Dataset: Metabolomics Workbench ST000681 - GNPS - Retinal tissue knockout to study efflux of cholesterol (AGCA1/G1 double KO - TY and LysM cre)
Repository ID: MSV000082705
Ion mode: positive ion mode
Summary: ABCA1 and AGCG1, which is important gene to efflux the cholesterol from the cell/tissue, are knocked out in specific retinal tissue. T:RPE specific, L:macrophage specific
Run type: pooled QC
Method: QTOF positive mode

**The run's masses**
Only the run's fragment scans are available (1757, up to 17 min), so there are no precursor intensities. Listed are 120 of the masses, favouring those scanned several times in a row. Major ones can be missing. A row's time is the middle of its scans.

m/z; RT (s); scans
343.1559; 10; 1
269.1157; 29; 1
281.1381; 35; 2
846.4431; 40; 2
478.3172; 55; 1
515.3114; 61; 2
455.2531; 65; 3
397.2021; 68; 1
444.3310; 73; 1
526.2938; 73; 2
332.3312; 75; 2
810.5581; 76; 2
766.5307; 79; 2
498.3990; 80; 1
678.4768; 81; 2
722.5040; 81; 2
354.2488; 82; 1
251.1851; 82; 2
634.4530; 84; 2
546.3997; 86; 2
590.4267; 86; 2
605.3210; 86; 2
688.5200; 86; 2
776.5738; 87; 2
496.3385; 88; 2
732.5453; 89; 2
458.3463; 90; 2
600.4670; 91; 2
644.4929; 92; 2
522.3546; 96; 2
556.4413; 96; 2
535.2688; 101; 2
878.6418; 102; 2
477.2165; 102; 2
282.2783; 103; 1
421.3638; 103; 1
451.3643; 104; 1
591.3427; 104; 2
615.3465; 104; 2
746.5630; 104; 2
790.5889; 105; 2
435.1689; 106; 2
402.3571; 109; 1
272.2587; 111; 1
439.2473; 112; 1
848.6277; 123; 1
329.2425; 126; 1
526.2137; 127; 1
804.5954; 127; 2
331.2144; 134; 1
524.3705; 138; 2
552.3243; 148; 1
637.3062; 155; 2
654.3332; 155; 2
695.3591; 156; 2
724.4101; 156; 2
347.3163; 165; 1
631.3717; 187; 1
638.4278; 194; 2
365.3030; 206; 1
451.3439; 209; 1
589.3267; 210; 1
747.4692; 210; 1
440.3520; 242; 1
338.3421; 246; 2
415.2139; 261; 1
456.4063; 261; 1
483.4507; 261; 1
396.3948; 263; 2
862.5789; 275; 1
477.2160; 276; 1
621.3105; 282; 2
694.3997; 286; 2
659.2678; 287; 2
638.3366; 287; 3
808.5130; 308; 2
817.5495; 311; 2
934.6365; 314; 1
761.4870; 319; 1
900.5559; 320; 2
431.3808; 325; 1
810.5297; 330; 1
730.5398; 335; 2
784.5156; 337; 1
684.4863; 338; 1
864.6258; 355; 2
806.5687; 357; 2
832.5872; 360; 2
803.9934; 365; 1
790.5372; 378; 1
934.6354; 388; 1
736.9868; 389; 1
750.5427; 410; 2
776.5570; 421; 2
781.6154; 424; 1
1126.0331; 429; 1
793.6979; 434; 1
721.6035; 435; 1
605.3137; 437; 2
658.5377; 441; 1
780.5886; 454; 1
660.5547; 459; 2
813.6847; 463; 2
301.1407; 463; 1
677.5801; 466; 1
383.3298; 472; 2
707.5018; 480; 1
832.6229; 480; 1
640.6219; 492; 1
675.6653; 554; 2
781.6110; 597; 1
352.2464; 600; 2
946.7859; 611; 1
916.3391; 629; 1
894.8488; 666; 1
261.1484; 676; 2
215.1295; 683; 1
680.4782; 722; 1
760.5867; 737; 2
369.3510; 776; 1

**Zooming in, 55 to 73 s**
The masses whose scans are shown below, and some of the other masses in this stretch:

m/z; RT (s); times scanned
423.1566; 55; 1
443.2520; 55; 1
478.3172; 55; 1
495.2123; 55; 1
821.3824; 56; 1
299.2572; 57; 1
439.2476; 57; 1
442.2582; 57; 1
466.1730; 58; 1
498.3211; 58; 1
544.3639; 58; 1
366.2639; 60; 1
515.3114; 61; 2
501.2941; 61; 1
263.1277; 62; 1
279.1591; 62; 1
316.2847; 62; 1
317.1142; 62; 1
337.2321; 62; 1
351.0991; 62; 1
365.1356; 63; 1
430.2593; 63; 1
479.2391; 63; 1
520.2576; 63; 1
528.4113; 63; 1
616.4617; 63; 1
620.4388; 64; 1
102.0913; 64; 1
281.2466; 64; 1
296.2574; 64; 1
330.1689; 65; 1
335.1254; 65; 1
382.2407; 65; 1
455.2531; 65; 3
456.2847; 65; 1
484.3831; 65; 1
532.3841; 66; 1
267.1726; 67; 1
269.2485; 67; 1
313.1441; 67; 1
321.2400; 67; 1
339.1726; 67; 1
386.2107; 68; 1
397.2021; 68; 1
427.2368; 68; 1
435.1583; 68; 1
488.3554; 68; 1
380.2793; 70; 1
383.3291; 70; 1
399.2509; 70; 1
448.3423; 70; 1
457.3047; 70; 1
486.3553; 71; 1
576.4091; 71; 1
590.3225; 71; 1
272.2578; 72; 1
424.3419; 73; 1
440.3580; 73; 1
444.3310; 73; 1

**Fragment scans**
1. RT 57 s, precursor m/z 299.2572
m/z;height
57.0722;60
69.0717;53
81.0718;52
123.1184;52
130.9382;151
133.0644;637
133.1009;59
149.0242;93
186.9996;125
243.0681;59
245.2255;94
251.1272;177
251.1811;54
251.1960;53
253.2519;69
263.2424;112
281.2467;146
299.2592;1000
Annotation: Tentative composition C18H35O3+.

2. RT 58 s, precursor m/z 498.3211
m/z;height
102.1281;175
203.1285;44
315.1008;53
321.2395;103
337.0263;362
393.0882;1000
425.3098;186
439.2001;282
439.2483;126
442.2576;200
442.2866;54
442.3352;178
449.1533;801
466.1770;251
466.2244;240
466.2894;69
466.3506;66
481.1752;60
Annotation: Neutral losses: C4H8 to 442.2576, C3H9N to 439.2483. Small ions: 102.1281 C6H16N+.

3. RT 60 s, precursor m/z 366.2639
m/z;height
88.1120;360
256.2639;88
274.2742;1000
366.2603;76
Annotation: Tentative composition C21H36NO4+.

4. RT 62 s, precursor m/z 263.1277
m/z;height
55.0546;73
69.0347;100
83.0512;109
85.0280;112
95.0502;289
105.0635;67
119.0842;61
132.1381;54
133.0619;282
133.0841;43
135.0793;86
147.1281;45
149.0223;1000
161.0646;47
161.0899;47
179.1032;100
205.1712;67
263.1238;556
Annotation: Small ions: 132.1381 C7H18NO+, 85.0280 C4H5O2+, 55.0546 C4H7+. Ranked ion formulas (unconfirmed): C15H19O4+, score 0.28.

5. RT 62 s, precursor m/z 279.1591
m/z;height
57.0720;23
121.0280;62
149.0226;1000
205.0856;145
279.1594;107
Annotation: Likely formula C16H22O4 ([M+H]+, ion C16H23O4+).
Possible structures for C16H22O4 [M+H]+ (probability): Dibutyl phthalate, CCCCOC(=O)c1ccccc1C(=O)OCCCC 0.41; Diisobutyl phthalate, CC(C)COC(=O)c1ccccc1C(=O)OCC(C)C 0.09; Octyl hydrogen phthalate, CCCCCCCCOC(=O)c1ccccc1C(=O)O 0.04; 1-O-ethyl 2-O-(2-ethylbutyl) benzene-1,2-dicarboxylate, CCOC(=O)c1ccccc1C(=O)OCC(CC)CC (in silico) 0.03; not listed 0.43
Annotated peaks: m/z 121.0280 C7H5O2+; m/z 149.0226 C8H5O3+; m/z 205.0856 C12H13O3+ (loss of C4H10O); m/z 279.1594 C16H23O4+ (precursor)

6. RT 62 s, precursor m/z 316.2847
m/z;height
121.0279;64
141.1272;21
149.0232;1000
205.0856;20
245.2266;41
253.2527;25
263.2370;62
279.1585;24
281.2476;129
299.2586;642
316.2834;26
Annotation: Likely formula C18H34O3 ([M+NH4]+, ion C18H38NO3+).

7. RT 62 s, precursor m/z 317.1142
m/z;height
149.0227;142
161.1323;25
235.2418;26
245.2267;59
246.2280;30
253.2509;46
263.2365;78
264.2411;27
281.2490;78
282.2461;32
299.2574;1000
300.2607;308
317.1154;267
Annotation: Tentative composition C16H22KO4+. Some main peaks are unassigned, so the spectrum may be mixed.

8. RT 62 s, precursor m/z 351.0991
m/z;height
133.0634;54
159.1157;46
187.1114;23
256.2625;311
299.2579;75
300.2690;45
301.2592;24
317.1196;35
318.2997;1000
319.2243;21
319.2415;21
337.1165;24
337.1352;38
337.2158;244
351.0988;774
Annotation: Tentative composition C19H20KO4+. Another ion of the same compound would help confirm this. Some main peaks are unassigned, so the spectrum may be mixed.

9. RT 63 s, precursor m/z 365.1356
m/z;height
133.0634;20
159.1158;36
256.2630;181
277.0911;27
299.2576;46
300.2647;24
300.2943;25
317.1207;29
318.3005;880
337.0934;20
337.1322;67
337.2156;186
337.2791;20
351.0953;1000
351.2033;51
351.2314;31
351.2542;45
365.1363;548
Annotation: Tentative composition C20H22NaO5+. Another ion of the same compound would help confirm this. Some main peaks are unassigned, so the spectrum may be mixed.

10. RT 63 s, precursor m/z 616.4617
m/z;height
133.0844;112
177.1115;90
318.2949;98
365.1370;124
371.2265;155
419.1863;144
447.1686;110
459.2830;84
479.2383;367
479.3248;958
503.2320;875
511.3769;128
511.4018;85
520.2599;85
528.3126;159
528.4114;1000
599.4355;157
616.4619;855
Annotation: Tentative composition C30H66NO11+. This spectrum alone may not be enough to confirm it. Some main peaks are unassigned, so the spectrum may be mixed.

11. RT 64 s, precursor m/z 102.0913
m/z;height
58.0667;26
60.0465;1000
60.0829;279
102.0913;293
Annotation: Tentative composition C5H12NO+. Some main peaks are unassigned, so the spectrum may be mixed.

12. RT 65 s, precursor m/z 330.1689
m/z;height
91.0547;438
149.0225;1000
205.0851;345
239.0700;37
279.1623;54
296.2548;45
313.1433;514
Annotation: [M+NH4]+ of C19H20O4: Benzyl butyl phthalate, CCCCOC(=O)c1ccccc1C(=O)OCc1ccccc1, or an isomer much like it. Class: Benzene and substituted derivatives.
Annotated peaks: m/z 91.0547 C7H7+; m/z 149.0225 C8H5O3+; m/z 205.0851 C12H13O3+; m/z 313.1433 C19H21O4+ (loss of NH3)

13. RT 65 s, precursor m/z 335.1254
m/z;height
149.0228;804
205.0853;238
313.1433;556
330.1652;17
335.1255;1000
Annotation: Elutes with scan 12, and together they fit one molecule, C19H20O4, as [M+NH4]+ there and [M+Na]+ here. Without that clue: Ion formula C16H24KO5+; adduct and structure open. Another ion of the same compound would help confirm this.
Annotated peaks: m/z 149.0228 C8H5O3+; m/z 205.0853 C12H13O3+; m/z 335.1255 C16H24KO5+ (precursor)

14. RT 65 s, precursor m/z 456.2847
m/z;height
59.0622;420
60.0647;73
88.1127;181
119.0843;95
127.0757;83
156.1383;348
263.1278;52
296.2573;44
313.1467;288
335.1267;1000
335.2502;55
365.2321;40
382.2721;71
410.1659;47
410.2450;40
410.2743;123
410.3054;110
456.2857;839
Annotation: Small ions: 127.0757 C7H11O2+, 88.1127 C5H14N+.

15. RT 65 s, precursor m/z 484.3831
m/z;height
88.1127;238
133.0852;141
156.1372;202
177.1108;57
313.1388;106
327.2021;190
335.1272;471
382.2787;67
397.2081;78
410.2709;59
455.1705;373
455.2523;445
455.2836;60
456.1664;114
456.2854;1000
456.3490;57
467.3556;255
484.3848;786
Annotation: Neutral losses: NH3 to 467.3556. Small ions: 88.1127 C5H14N+.

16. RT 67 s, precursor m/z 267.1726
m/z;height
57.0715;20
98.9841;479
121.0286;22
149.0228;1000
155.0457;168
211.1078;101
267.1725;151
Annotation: Ion formula C12H28O4P+; adduct and structure open. A better scan would help confirm this. Some main peaks are unassigned, so the spectrum may be mixed.

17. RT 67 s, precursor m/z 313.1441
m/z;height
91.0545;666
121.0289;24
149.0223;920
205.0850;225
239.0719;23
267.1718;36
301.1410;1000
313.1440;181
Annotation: Ion formula C19H21O4+; adduct and structure open.
Annotated peaks: m/z 91.0545 C7H7+; m/z 149.0223 C8H5O3+; m/z 205.0850 C12H13O3+; m/z 313.1440 C19H21O4+ (precursor)

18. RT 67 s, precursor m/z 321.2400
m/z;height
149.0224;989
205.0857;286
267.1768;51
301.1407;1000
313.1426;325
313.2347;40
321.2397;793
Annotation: Tentative composition C18H34NaO3+. Another ion of the same compound would help confirm this.

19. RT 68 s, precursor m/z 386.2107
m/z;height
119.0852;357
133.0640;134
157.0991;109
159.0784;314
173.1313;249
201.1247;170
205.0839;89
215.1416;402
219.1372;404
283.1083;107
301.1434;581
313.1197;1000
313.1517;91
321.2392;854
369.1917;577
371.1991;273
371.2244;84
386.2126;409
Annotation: Small ions: 119.0852 C9H11+. Ranked ion formulas (unconfirmed): C18H32N3O4S+, score 0.13.

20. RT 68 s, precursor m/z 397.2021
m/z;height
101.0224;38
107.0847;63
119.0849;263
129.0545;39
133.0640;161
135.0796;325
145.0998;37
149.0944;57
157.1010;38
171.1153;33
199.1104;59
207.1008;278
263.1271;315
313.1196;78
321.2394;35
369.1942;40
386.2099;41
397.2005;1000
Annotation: Tentative composition C24H29O5+.
Possible structures for C24H30O6 [M+H-H2O]+ (probability): Dimethyldibenzylidene sorbitol, Cc1ccc(C2OC3COC(c4ccc(C)c(C)c4)OC3C(C(O)CO)O2)cc1C 0.10; Cc1cc(C)cc(C2OC3COC(c4cc(C)cc(C)c4)OC3C(C(O)CO)O2)c1 0.03; not listed 0.87
Annotated peaks: m/z 101.0224 C4H5O3+; m/z 107.0847 C8H11+; m/z 119.0849 C9H11+; m/z 129.0545 C6H9O3+; m/z 133.0640 C9H9O+; m/z 135.0796 C9H11O+; m/z 157.1010 C12H13+; m/z 199.1104 C14H15O+; m/z 207.1008 C12H15O3+; m/z 263.1271 C15H19O4+; m/z 397.2005 C24H29O5+ (precursor)

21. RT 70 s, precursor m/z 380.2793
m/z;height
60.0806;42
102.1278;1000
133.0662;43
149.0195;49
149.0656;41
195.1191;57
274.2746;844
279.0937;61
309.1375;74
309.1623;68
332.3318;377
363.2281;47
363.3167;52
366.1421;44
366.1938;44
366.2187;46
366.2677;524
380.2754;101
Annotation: Tentative composition C22H38NO4+.

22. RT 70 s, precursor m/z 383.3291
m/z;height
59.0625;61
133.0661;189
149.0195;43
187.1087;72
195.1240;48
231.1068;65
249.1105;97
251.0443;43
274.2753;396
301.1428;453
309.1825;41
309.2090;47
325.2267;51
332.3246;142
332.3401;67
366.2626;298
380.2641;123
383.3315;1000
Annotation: No annotation.

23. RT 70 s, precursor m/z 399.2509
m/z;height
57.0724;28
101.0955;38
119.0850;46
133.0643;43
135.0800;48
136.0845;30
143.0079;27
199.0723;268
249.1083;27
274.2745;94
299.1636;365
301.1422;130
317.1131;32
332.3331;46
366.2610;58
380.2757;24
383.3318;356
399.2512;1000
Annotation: Tentative composition C18H40O7P+.

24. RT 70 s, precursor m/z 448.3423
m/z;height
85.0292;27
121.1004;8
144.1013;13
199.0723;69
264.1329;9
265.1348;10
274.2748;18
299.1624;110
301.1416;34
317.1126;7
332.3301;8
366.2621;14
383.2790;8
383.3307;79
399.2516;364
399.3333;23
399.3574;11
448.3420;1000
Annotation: Tentative composition C27H46NO4+. Possibly formed in the source.

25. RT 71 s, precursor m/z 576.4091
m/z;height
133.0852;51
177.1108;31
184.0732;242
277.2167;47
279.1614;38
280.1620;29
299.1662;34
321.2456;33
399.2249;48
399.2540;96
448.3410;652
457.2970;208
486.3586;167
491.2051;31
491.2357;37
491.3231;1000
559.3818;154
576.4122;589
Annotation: Neutral losses: NH3 to 559.3818.

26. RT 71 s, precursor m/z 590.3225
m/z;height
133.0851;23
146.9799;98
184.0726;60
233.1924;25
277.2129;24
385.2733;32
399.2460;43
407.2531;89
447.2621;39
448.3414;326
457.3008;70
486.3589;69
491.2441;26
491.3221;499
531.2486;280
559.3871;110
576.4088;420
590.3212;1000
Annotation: Tentative composition C30H50NNaO7P+.

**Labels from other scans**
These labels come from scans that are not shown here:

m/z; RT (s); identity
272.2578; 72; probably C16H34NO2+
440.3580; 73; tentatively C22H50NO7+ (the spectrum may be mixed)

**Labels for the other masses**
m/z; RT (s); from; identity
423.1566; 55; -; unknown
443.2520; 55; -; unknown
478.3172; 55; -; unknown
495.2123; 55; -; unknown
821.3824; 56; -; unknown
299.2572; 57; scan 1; tentatively C18H35O3+
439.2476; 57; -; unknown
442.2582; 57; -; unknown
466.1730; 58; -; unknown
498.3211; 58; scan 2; unknown
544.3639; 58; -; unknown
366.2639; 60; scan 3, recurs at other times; tentatively C21H36NO4+ (perhaps background, or a peak's tail)
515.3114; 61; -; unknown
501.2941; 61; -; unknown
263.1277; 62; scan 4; unknown
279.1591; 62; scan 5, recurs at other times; probably C16H22O4 [M+H]+ (perhaps background, or a peak's tail)
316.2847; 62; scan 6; probably C18H34O3 [M+NH4]+
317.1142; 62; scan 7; tentatively C16H22KO4+ (the spectrum may be mixed)
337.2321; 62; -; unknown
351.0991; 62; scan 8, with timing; probably [M+K]+ of the molecule that gives 330.1689 (Benzyl butyl phthalate or an isomer), usually a lab contaminant
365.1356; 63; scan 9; tentatively C20H22NaO5+ (the spectrum may be mixed)
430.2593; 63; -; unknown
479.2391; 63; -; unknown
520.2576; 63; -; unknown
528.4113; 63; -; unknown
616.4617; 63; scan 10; tentatively C30H66NO11+ (the spectrum may be mixed)
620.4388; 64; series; probably an ethoxylated polymer, one of a series with steps of C2H4O
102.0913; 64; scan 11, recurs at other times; tentatively C5H12NO+ (the spectrum may be mixed) (perhaps background, or a peak's tail)
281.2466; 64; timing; probably [M+H-H2O]+ of the molecule that gives 316.2847 (C18H34O3)
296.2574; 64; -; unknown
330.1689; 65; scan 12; Benzyl butyl phthalate or an isomer, C19H20O4 [M+NH4]+, usually a lab contaminant
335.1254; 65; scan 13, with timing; probably C16H24KO5+, though it may just be [M+Na]+ of the molecule that gives 330.1689 (Benzyl butyl phthalate or an isomer), usually a lab contaminant
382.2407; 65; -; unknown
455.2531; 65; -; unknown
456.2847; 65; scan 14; unknown
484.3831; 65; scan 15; unknown
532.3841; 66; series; probably an ethoxylated polymer, one of a series with steps of C2H4O
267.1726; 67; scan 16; probably C12H28O4P+ (the spectrum may be mixed)
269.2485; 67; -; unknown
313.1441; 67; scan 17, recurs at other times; C19H21O4+ (perhaps background, or a peak's tail)
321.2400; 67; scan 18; tentatively C18H34NaO3+
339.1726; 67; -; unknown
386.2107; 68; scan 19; unknown
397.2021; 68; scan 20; tentatively C24H29O5+
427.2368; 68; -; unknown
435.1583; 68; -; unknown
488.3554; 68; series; probably an ethoxylated polymer, one of a series with steps of C2H4O
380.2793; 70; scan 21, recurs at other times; tentatively C22H38NO4+ (perhaps background, or a peak's tail)
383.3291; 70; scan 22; unknown
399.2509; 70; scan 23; tentatively C18H40O7P+
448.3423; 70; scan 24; tentatively C27H46NO4+
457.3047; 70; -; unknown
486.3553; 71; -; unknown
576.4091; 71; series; probably an ethoxylated polymer, one of a series with steps of C2H4O
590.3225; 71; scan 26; tentatively C30H50NNaO7P+
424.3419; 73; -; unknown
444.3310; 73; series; probably an ethoxylated polymer, one of a series with steps of C2H4O

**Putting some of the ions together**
- At 62 s, 2 masses probably come from one molecule, C18H34O3: 316.2847 [M+NH4]+ and 281.2466 [M+H-H2O]+.
- At 65 s, 2 masses probably come from one molecule, Benzyl butyl phthalate or an isomer (C19H20O4), usually a lab contaminant: 330.1689 [M+NH4]+ and 351.0991 [M+K]+.